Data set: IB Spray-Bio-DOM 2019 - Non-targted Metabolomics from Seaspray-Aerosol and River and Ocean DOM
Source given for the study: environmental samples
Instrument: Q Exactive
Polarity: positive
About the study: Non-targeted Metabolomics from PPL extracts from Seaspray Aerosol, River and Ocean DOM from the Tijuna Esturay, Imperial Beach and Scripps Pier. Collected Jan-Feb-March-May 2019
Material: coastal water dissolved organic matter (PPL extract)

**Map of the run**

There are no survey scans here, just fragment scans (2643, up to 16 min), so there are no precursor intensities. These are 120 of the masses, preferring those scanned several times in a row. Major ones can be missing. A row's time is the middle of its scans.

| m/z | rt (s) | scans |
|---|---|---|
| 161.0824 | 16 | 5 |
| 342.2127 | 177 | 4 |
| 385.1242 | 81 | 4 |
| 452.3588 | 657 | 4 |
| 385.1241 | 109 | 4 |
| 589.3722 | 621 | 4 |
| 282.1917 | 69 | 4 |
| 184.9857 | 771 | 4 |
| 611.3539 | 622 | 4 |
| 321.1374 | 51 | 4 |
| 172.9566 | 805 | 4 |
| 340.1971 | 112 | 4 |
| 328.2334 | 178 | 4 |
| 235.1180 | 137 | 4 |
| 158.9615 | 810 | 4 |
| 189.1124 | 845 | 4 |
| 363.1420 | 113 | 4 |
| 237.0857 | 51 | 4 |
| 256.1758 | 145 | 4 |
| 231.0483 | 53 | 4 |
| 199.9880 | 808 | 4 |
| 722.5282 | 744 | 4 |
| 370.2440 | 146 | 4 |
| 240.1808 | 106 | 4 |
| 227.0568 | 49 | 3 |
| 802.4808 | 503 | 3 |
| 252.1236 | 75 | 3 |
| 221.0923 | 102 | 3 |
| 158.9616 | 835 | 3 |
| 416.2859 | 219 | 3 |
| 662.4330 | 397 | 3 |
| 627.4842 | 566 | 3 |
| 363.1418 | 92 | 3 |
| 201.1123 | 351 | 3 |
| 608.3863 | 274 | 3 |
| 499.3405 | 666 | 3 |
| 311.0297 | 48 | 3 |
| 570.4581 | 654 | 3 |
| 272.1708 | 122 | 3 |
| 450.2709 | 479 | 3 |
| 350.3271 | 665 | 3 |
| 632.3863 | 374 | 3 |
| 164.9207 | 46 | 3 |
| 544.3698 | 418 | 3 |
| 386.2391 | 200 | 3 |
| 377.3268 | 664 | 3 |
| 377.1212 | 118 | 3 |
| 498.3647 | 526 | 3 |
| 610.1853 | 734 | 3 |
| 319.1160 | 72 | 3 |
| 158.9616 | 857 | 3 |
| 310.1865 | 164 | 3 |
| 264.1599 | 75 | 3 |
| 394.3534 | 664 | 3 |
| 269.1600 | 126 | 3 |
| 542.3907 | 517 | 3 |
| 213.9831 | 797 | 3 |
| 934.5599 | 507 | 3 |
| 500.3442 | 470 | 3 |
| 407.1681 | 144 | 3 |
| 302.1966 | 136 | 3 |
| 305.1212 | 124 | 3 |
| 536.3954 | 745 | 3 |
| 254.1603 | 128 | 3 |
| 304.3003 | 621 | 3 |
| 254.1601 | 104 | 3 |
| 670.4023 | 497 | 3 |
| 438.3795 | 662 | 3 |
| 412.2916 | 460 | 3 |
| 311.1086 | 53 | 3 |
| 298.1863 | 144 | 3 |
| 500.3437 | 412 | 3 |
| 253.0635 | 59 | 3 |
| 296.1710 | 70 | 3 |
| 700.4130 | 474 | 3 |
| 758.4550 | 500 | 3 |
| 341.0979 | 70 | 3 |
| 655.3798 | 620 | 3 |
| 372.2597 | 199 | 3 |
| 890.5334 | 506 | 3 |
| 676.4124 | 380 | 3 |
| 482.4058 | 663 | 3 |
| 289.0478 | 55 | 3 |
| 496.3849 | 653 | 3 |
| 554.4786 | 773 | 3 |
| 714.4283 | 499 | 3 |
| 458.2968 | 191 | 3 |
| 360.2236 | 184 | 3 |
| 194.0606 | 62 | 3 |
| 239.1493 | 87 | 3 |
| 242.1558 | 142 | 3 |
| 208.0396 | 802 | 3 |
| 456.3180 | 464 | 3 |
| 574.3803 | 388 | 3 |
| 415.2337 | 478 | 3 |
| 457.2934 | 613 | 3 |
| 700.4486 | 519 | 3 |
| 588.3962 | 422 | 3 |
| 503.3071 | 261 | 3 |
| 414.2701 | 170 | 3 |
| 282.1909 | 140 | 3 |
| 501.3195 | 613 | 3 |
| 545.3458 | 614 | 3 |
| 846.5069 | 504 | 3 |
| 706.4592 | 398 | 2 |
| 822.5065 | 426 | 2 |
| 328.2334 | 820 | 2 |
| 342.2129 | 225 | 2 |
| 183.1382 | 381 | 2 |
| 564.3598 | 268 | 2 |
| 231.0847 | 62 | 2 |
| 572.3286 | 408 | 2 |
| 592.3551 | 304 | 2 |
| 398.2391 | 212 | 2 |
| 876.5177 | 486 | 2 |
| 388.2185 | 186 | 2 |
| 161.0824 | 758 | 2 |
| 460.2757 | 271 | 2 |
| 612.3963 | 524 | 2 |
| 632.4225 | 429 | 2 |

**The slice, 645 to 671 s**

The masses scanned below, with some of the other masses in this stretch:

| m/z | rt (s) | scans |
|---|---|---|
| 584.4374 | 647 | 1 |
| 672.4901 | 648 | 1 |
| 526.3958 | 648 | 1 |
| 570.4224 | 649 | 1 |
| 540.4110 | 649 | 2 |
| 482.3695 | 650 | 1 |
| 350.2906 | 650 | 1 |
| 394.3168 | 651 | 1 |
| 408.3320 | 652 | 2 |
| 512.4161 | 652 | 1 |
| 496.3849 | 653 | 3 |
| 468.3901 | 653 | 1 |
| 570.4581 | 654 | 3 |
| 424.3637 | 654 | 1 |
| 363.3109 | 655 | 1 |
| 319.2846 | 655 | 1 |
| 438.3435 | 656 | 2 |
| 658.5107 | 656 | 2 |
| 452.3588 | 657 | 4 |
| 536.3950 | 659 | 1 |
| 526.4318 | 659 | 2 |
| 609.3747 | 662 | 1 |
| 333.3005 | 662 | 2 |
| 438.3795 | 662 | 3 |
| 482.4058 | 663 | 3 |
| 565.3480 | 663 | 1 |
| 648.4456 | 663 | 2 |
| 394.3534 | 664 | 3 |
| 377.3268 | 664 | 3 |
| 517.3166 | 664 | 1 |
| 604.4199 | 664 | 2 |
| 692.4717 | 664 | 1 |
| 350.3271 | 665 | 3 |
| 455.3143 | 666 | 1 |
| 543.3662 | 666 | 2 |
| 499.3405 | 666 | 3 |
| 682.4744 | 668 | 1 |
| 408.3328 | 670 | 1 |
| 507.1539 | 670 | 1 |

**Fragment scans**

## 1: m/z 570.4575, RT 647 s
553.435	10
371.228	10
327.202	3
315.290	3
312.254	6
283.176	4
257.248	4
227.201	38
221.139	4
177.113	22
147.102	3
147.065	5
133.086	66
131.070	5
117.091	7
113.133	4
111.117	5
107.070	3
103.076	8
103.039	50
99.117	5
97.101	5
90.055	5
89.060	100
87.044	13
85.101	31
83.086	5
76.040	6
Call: The ion is C29H64NO9+. Class: Organooxygen compounds.
Peaks:
  m/z 371.228 C16H35O9+
  m/z 312.254 C18H34NO3+
  m/z 257.248 C16H33O2+
  m/z 227.201 C14H27O2+
  m/z 221.139 C10H21O5+
  m/z 147.065 C6H11O4+
  m/z 131.070 C6H11O3+
  m/z 117.091 C6H13O2+
  m/z 113.133 C8H17+
  m/z 111.117 C8H15+
  m/z 103.076 C5H11O2+
  m/z 103.039 C4H7O3+
  m/z 99.117 C7H15+
  m/z 97.101 C7H13+
  m/z 89.060 C4H9O2+
  m/z 87.044 C4H7O2+
  m/z 85.101 C6H13+
  m/z 83.086 C6H11+

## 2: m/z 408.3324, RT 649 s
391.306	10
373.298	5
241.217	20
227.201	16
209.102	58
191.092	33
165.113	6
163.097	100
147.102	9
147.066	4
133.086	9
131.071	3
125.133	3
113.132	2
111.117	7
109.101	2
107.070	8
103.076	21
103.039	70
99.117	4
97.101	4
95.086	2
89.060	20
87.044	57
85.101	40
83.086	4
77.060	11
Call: Tentatively 2-[2-[2-(2-tridecoxyethoxy)ethoxy]ethoxy]acetic acid, CCCCCCCCCCCCCOCCOCCOCCOCC(=O)O or a related isomer (C21H42O6, [M+NH4]+).
Peaks:
  m/z 391.306 C21H43O6+
  m/z 209.102 C8H17O6+
  m/z 191.092 C8H15O5+
  m/z 165.113 C7H17O4+
  m/z 163.097 C7H15O4+
  m/z 147.102 C7H15O3+
  m/z 111.117 C8H15+
  m/z 107.070 C4H11O3+
  m/z 103.076 C5H11O2+
  m/z 103.039 C4H7O3+
  m/z 87.044 C4H7O2+
  m/z 85.101 C6H13+
  m/z 77.060 C3H9O2+

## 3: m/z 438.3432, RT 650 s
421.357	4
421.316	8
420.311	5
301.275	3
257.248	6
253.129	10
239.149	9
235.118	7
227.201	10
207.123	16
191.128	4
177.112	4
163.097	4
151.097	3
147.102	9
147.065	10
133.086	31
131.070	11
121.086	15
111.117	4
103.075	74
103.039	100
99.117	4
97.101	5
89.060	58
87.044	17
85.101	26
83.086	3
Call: Likely formula C22H44O7 ([M+NH4]+, ion C22H48NO7+).
Chance of each structure for C22H44O7 [M+NH4]+:
  3,6,9,12,15-Pentaoxaheptacosanoicacid, CCCCCCCCCCCCOCCOCCOCCOCCOCC(=O)O (49%)
  something else (51%)
Peaks:
  m/z 421.316 C22H45O7+
  m/z 257.248 C16H33O2+
  m/z 253.129 C10H21O7+
  m/z 239.149 C10H23O6+
  m/z 235.118 C10H19O6+
  m/z 227.201 C14H27O2+
  m/z 207.123 C9H19O5+
  m/z 163.097 C7H15O4+
  m/z 147.102 C7H15O3+
  m/z 147.065 C6H11O4+
  m/z 131.070 C6H11O3+
  m/z 121.086 C5H13O3+
  m/z 103.075 C5H11O2+
  m/z 103.039 C4H7O3+
  m/z 97.101 C7H13+
  m/z 89.060 C4H9O2+
  m/z 87.044 C4H7O2+
  m/z 85.101 C6H13+

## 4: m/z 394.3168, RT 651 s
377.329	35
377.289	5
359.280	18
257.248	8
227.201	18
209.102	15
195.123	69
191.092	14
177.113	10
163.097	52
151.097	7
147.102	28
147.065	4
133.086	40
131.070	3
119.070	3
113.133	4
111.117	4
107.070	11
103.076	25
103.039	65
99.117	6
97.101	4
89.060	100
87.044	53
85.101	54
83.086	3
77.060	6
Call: Likely formula C20H40O6 ([M+NH4]+, ion C20H44NO6+).
Peaks:
  m/z 359.280 C20H39O5+
  m/z 257.248 C16H33O2+
  m/z 209.102 C8H17O6+
  m/z 195.123 C8H19O5+
  m/z 191.092 C8H15O5+
  m/z 163.097 C7H15O4+
  m/z 151.097 C6H15O4+
  m/z 147.102 C7H15O3+
  m/z 113.133 C8H17+
  m/z 107.070 C4H11O3+
  m/z 103.076 C5H11O2+
  m/z 103.039 C4H7O3+
  m/z 99.117 C7H15+
  m/z 97.101 C7H13+
  m/z 89.060 C4H9O2+
  m/z 87.044 C4H7O2+
  m/z 85.101 C6H13+
  m/z 77.060 C3H9O2+

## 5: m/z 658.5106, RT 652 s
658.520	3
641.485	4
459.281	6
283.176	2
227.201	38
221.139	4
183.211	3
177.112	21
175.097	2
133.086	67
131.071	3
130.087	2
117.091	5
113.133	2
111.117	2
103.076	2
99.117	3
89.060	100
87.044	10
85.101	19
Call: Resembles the [M+NH4]+ spectrum of Polidocanol (CCCCCCCCCCCCOCCOCCOCCOCCOCCOCCOCCOCCOCCO, m/z 600.4681); the precursor differs by +C3H6O. That gives C33H68O11 ([M+NH4]+). The link is tentative.
Peaks:
  m/z 641.485 C33H69O11+
  m/z 283.176 C12H27O7+
  m/z 221.139 C10H21O5+
  m/z 175.097 C8H15O4+
  m/z 131.071 C6H11O3+
  m/z 117.091 C6H13O2+
  m/z 113.133 C8H17+
  m/z 111.117 C8H15+
  m/z 103.076 C5H11O2+
  m/z 99.117 C7H15+
  m/z 89.060 C4H9O2+
  m/z 87.044 C4H7O2+
  m/z 85.101 C6H13+

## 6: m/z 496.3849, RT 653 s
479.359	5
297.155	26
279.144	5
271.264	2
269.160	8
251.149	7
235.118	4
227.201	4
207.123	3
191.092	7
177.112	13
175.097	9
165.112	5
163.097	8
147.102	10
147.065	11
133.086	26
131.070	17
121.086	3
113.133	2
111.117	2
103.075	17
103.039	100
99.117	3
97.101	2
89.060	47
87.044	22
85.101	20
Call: Likely formula C25H50O8 ([M+NH4]+, ion C25H54NO8+). Class: Carboxylic acids and derivatives.
Chance of each structure for C25H50O8 [M+NH4]+:
  CCCCCCCCCCCCCOCCOCCOCCOCCOCCOCC(=O)O (28%)
  something else (72%)
Peaks:
  m/z 479.359 C25H51O8+
  m/z 297.155 C12H25O8+
  m/z 269.160 C11H25O7+
  m/z 251.149 C11H23O6+
  m/z 227.201 C14H27O2+
  m/z 191.092 C8H15O5+
  m/z 175.097 C8H15O4+
  m/z 165.112 C7H17O4+
  m/z 163.097 C7H15O4+
  m/z 147.102 C7H15O3+
  m/z 147.065 C6H11O4+
  m/z 131.070 C6H11O3+
  m/z 103.075 C5H11O2+
  m/z 103.039 C4H7O3+
  m/z 89.060 C4H9O2+
  m/z 87.044 C4H7O2+
  m/z 85.101 C6H13+

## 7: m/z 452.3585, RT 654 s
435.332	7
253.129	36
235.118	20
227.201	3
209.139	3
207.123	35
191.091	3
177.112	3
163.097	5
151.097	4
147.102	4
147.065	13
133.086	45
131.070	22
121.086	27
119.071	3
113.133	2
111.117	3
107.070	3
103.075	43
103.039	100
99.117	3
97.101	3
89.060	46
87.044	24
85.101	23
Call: Likely formula C23H46O7 ([M+NH4]+, ion C23H50NO7+). Class: Carboxylic acids and derivatives.
Peaks:
  m/z 435.332 C23H47O7+
  m/z 253.129 C10H21O7+
  m/z 235.118 C10H19O6+
  m/z 207.123 C9H19O5+
  m/z 163.097 C7H15O4+
  m/z 151.097 C6H15O4+
  m/z 147.065 C6H11O4+
  m/z 131.070 C6H11O3+
  m/z 121.086 C5H13O3+
  m/z 103.075 C5H11O2+
  m/z 103.039 C4H7O3+
  m/z 89.060 C4H9O2+
  m/z 87.044 C4H7O2+
  m/z 85.101 C6H13+

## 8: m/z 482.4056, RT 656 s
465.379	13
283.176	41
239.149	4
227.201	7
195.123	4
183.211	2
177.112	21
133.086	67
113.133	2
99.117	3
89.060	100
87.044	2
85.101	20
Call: Likely formula C25H52O7 ([M+NH4]+, ion C25H56NO7+). Class: Organooxygen compounds.
Chance of each structure for C25H52O7 [M+NH4]+:
  CCCCCCCCCCCCCOCCOCCOCCOCCOCCOCCO (27%)
  CCCCCCCCCCCC(C)OCCOCCOCCOCCOCCOCCO (in silico) (8%)
  something else (65%)
Peaks:
  m/z 465.379 C25H53O7+
  m/z 283.176 C12H27O7+
  m/z 239.149 C10H23O6+
  m/z 227.201 C14H27O2+
  m/z 195.123 C8H19O5+
  m/z 85.101 C6H13+

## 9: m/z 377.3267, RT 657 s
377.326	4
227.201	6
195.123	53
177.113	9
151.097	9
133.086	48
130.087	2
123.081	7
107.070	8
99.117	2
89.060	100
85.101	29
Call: The ion is C21H45O5+. Class: Organooxygen compounds.
Peaks:
  m/z 377.326 C21H45O5+ precursor
  m/z 195.123 C8H19O5+
  m/z 151.097 C6H15O4+
  m/z 123.081 C8H11O+
  m/z 107.070 C4H11O3+
  m/z 85.101 C6H13+

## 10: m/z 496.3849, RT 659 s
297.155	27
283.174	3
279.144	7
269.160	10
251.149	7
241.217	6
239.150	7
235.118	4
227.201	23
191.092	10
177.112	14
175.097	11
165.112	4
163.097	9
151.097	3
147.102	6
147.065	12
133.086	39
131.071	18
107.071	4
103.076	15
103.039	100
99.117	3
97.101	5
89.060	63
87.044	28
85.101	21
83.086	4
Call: Tentatively CCCCCCCCCCCCCOCCOCCOCCOCCOCCOCC(=O)O or a related isomer (C25H50O8, [M+NH4]+). Class: Carboxylic acids and derivatives.
Peaks:
  m/z 297.155 C12H25O8+
  m/z 269.160 C11H25O7+
  m/z 251.149 C11H23O6+
  m/z 241.217 C15H29O2+
  m/z 239.150 C10H23O6+
  m/z 235.118 C10H19O6+
  m/z 227.201 C14H27O2+
  m/z 191.092 C8H15O5+
  m/z 175.097 C8H15O4+
  m/z 165.112 C7H17O4+
  m/z 163.097 C7H15O4+
  m/z 147.102 C7H15O3+
  m/z 147.065 C6H11O4+
  m/z 131.071 C6H11O3+
  m/z 103.076 C5H11O2+
  m/z 103.039 C4H7O3+
  m/z 97.101 C7H13+
  m/z 89.060 C4H9O2+
  m/z 87.044 C4H7O2+
  m/z 85.101 C6H13+
  m/z 83.086 C6H11+

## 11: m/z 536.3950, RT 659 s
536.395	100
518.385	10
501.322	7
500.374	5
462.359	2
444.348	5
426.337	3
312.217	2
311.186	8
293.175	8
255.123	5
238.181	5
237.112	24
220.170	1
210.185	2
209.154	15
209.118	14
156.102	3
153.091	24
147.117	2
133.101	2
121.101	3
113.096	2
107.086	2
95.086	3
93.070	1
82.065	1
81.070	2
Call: Ion formula probably C31H54NO6+.
Peaks:
  m/z 536.395 C31H54NO6+ precursor
  m/z 518.385 C31H52NO5+
  m/z 500.374 C31H50NO4+
  m/z 462.359 C28H48NO4+
  m/z 444.348 C28H46NO3+
  m/z 426.337 C28H44NO2+
  m/z 312.217 C17H30NO4+
  m/z 311.186 C17H27O5+
  m/z 293.175 C17H25O4+
  m/z 255.123 C13H19O5+
  m/z 238.181 C14H24NO2+
  m/z 237.112 C13H17O4+
  m/z 220.170 C14H22NO+
  m/z 210.185 C13H24NO+
  m/z 209.154 C13H21O2+
  m/z 209.118 C12H17O3+
  m/z 156.102 C8H14NO2+
  m/z 153.091 C9H13O2+
  m/z 147.117 C11H15+
  m/z 121.101 C9H13+
  m/z 113.096 C7H13O+
  m/z 107.086 C8H11+
  m/z 95.086 C7H11+
  m/z 93.070 C7H9+
  m/z 82.065 C5H8N+
  m/z 81.070 C6H9+

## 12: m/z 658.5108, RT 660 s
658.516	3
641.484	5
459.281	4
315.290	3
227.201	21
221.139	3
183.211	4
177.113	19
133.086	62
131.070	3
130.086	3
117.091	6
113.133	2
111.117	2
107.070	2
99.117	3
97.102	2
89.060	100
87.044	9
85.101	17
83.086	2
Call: Tentatively C13-Alcohol-10-ethoxylate, CCCCCCCCCCCCCOCCOCCOCCOCCOCCOCCOCCOCCOCCOCCO or a related isomer (C33H68O11, [M+NH4]+). Class: Organooxygen compounds.
Chance of each structure for C33H68O11 [M+NH4]+:
  C13-Alcohol-10-ethoxylate, CCCCCCCCCCCCCOCCOCCOCCOCCOCCOCCOCCOCCOCCOCCO (27%)
  CC(C)CCCCCCCCCCOCCOCCOCCOCCOCCOCCOCCOCCOCCOCCO (5%)
  something else (68%)
Peaks:
  m/z 658.516 C33H72NO11+ precursor
  m/z 641.484 C33H69O11+
  m/z 459.281 C20H43O11+
  m/z 227.201 C14H27O2+
  m/z 117.091 C6H13O2+
  m/z 89.060 C4H9O2+
  m/z 87.044 C4H7O2+
  m/z 85.101 C6H13+

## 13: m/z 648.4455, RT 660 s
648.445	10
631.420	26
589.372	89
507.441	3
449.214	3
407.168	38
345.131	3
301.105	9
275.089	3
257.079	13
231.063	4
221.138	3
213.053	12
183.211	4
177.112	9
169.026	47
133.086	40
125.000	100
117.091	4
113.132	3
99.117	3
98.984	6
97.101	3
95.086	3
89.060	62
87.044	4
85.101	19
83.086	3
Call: Losses from the precursor: NH3 to 631.420, C3H9N to 589.372. Fragments with one fitting formula: 89.060 C4H9O2+, 85.101 C6H13+. Commonly read as 89.060 (polyethylene glycol unit), though other structures fit. Formula candidates: C35H63NNaO8+, score 0.37. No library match.

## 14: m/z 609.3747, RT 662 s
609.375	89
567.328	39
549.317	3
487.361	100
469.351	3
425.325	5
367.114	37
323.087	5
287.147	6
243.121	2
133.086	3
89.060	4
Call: Losses from the precursor: C3H6 to 567.328. Formula candidates: C28H59NaO10P+, score 0.49. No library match.

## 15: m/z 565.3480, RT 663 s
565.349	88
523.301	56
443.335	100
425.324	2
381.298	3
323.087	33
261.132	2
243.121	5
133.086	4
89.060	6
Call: Likely formula C26H55O9P ([M+Na]+, ion C26H55NaO9P+). Class: Organic phosphoric acids and derivatives. This ion alone may not settle the call.
Peaks:
  m/z 565.349 C26H55NaO9P+ precursor
  m/z 523.301 C23H49NaO9P+
  m/z 443.335 C23H48NaO6+
  m/z 323.087 C10H21NaO8P+
  m/z 243.121 C10H20NaO5+
  m/z 89.060 C4H9O2+

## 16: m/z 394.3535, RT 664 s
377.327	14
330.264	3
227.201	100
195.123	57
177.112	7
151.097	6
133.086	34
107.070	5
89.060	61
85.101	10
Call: Likely formula C21H44O5 ([M+NH4]+, ion C21H48NO5+). Class: Organooxygen compounds.
Chance of each structure for C21H44O5 [M+NH4]+:
  2-[2-[2-(2-tridecoxyethoxy)ethoxy]ethoxy]ethanol, CCCCCCCCCCCCCOCCOCCOCCOCCO (13%)
  2-[2-[2-(2-tridecan-7-yloxyethoxy)ethoxy]ethoxy]ethanol, CCCCCCC(CCCCCC)OCCOCCOCCOCCO (6%)
  CCCCCCCCCCCC(C)OCCOCCOCCOCCO (in silico) (4%)
  something else (77%)
Peaks:
  m/z 377.327 C21H45O5+
  m/z 195.123 C8H19O5+
  m/z 151.097 C6H15O4+
  m/z 107.070 C4H11O3+
  m/z 85.101 C6H13+

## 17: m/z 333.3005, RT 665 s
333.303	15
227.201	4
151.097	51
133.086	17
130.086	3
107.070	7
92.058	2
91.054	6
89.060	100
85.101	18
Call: Tentatively 2-[2-(2-tridecoxyethoxy)ethoxy]ethanol, CCCCCCCCCCCCCOCCOCCOCCO or a related isomer (C19H40O4, [M+H]+). Class: Organooxygen compounds.
Peaks:
  m/z 333.303 C19H41O4+ precursor
  m/z 151.097 C6H15O4+
  m/z 107.070 C4H11O3+
  m/z 91.054 C7H7+
  m/z 85.101 C6H13+

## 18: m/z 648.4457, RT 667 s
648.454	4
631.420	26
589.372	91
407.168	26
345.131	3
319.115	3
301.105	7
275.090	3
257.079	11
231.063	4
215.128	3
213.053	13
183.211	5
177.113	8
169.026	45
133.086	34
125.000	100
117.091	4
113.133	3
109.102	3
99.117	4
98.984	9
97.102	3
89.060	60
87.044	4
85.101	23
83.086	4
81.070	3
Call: Losses from the precursor: NH3 to 631.420, C3H9N to 589.372. Fragments with one fitting formula: 89.060 C4H9O2+, 85.101 C6H13+. Commonly read as 89.060 (polyethylene glycol unit), though other structures fit. Formula candidates: C35H63NNaO8+, score 0.37. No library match.

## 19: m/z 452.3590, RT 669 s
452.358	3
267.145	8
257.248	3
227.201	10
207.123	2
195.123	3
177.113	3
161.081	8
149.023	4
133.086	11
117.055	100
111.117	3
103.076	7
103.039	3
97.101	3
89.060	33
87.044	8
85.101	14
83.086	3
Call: Tentatively CCCCCCCCCCCCOCCOCCOCCOCCOCC(=O)OC or a related isomer (C23H46O7, [M+NH4]+). Class: Carboxylic acids and derivatives.
Peaks:
  m/z 452.358 C23H50NO7+ precursor
  m/z 267.145 C11H23O7+
  m/z 227.201 C14H27O2+
  m/z 161.081 C7H13O4+
  m/z 117.055 C5H9O3+
  m/z 103.076 C5H11O2+
  m/z 89.060 C4H9O2+
  m/z 87.044 C4H7O2+
  m/z 85.101 C6H13+

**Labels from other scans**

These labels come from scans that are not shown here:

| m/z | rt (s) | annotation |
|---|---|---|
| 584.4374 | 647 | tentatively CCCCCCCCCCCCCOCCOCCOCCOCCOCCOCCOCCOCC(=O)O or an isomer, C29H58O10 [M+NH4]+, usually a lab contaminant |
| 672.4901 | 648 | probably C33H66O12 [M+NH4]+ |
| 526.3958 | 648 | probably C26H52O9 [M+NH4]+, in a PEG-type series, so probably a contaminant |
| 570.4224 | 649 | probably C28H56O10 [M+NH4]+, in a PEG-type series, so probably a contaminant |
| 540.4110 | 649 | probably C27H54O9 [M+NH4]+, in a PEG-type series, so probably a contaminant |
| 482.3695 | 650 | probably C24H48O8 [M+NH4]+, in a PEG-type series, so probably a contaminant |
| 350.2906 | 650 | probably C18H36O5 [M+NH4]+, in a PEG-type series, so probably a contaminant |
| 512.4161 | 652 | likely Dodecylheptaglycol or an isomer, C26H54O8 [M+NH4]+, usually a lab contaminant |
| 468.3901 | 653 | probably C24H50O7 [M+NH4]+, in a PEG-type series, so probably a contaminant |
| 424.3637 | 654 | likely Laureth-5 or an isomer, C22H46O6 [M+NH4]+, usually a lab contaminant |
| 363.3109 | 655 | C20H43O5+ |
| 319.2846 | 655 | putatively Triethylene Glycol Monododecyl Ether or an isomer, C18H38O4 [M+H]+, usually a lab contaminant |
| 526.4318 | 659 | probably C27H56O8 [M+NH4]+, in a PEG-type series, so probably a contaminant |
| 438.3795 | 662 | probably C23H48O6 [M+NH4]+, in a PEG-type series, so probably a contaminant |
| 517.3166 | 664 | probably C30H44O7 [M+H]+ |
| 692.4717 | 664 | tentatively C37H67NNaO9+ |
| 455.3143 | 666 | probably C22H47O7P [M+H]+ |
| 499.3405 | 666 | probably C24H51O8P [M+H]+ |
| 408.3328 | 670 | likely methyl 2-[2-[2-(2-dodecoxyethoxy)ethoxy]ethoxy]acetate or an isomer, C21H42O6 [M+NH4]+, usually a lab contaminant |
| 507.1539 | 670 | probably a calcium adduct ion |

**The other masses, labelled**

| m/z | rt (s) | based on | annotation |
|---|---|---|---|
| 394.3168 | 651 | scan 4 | probably C20H40O6 [M+NH4]+, in a PEG-type series, so probably a contaminant |
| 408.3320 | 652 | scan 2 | tentatively 2-[2-[2-(2-tridecoxyethoxy)ethoxy]ethoxy]acetic acid or an isomer, C21H42O6 [M+NH4]+, usually a lab contaminant |
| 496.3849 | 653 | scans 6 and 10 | tentatively CCCCCCCCCCCCCOCCOCCOCCOCCOCCOCC(=O)O or an isomer, C25H50O8 [M+NH4]+, usually a lab contaminant |
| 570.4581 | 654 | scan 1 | C29H64NO9+, in a PEG-type series, so probably a contaminant |
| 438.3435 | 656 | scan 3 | probably C22H44O7 [M+NH4]+, in a PEG-type series, so probably a contaminant |
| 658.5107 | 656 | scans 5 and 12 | tentatively C13-Alcohol-10-ethoxylate or an isomer, C33H68O11 [M+NH4]+, usually a lab contaminant |
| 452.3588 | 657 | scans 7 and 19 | tentatively CCCCCCCCCCCCOCCOCCOCCOCCOCC(=O)OC or an isomer, C23H46O7 [M+NH4]+, usually a lab contaminant |
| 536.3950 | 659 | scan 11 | tentatively C31H54NO6+ |
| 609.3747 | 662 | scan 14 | not assigned |
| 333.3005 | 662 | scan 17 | tentatively 2-[2-(2-tridecoxyethoxy)ethoxy]ethanol or an isomer, C19H40O4 [M+H]+, usually a lab contaminant |
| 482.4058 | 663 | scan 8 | probably C25H52O7 [M+NH4]+, in a PEG-type series, so probably a contaminant |
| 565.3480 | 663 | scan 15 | probably C26H55O9P [M+Na]+ |
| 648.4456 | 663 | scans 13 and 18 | not assigned |
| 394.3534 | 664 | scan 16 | probably C21H44O5 [M+NH4]+, in a PEG-type series, so probably a contaminant |
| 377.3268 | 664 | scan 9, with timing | probably [M+H]+ of the molecule that gives 394.3534 (C21H44O5), in a PEG-type series, so probably a contaminant |
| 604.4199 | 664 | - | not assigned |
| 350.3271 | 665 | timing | probably [M+NH4]+ of the molecule that gives 333.3005 (tentatively 2-[2-(2-tridecoxyethoxy)ethoxy]ethanol or an isomer), usually a lab contaminant |
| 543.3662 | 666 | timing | probably [M+H]+ of the molecule that gives 565.3480 (C26H55O9P) |
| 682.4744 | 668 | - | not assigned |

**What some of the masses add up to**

- At 662 s, 2 masses probably come from one molecule, tentatively 2-[2-(2-tridecoxyethoxy)ethoxy]ethanol or an isomer (C19H40O4), usually a lab contaminant: 333.3005 [M+H]+ and 350.3271 [M+NH4]+.
- At 663 s, 2 masses probably come from one molecule, C26H55O9P: 565.3480 [M+Na]+ and 543.3662 [M+H]+.
- At 664 s, 2 masses probably come from one molecule, C21H44O5, in a PEG-type series, so probably a contaminant: 394.3534 [M+NH4]+ and 377.3268 [M+H]+.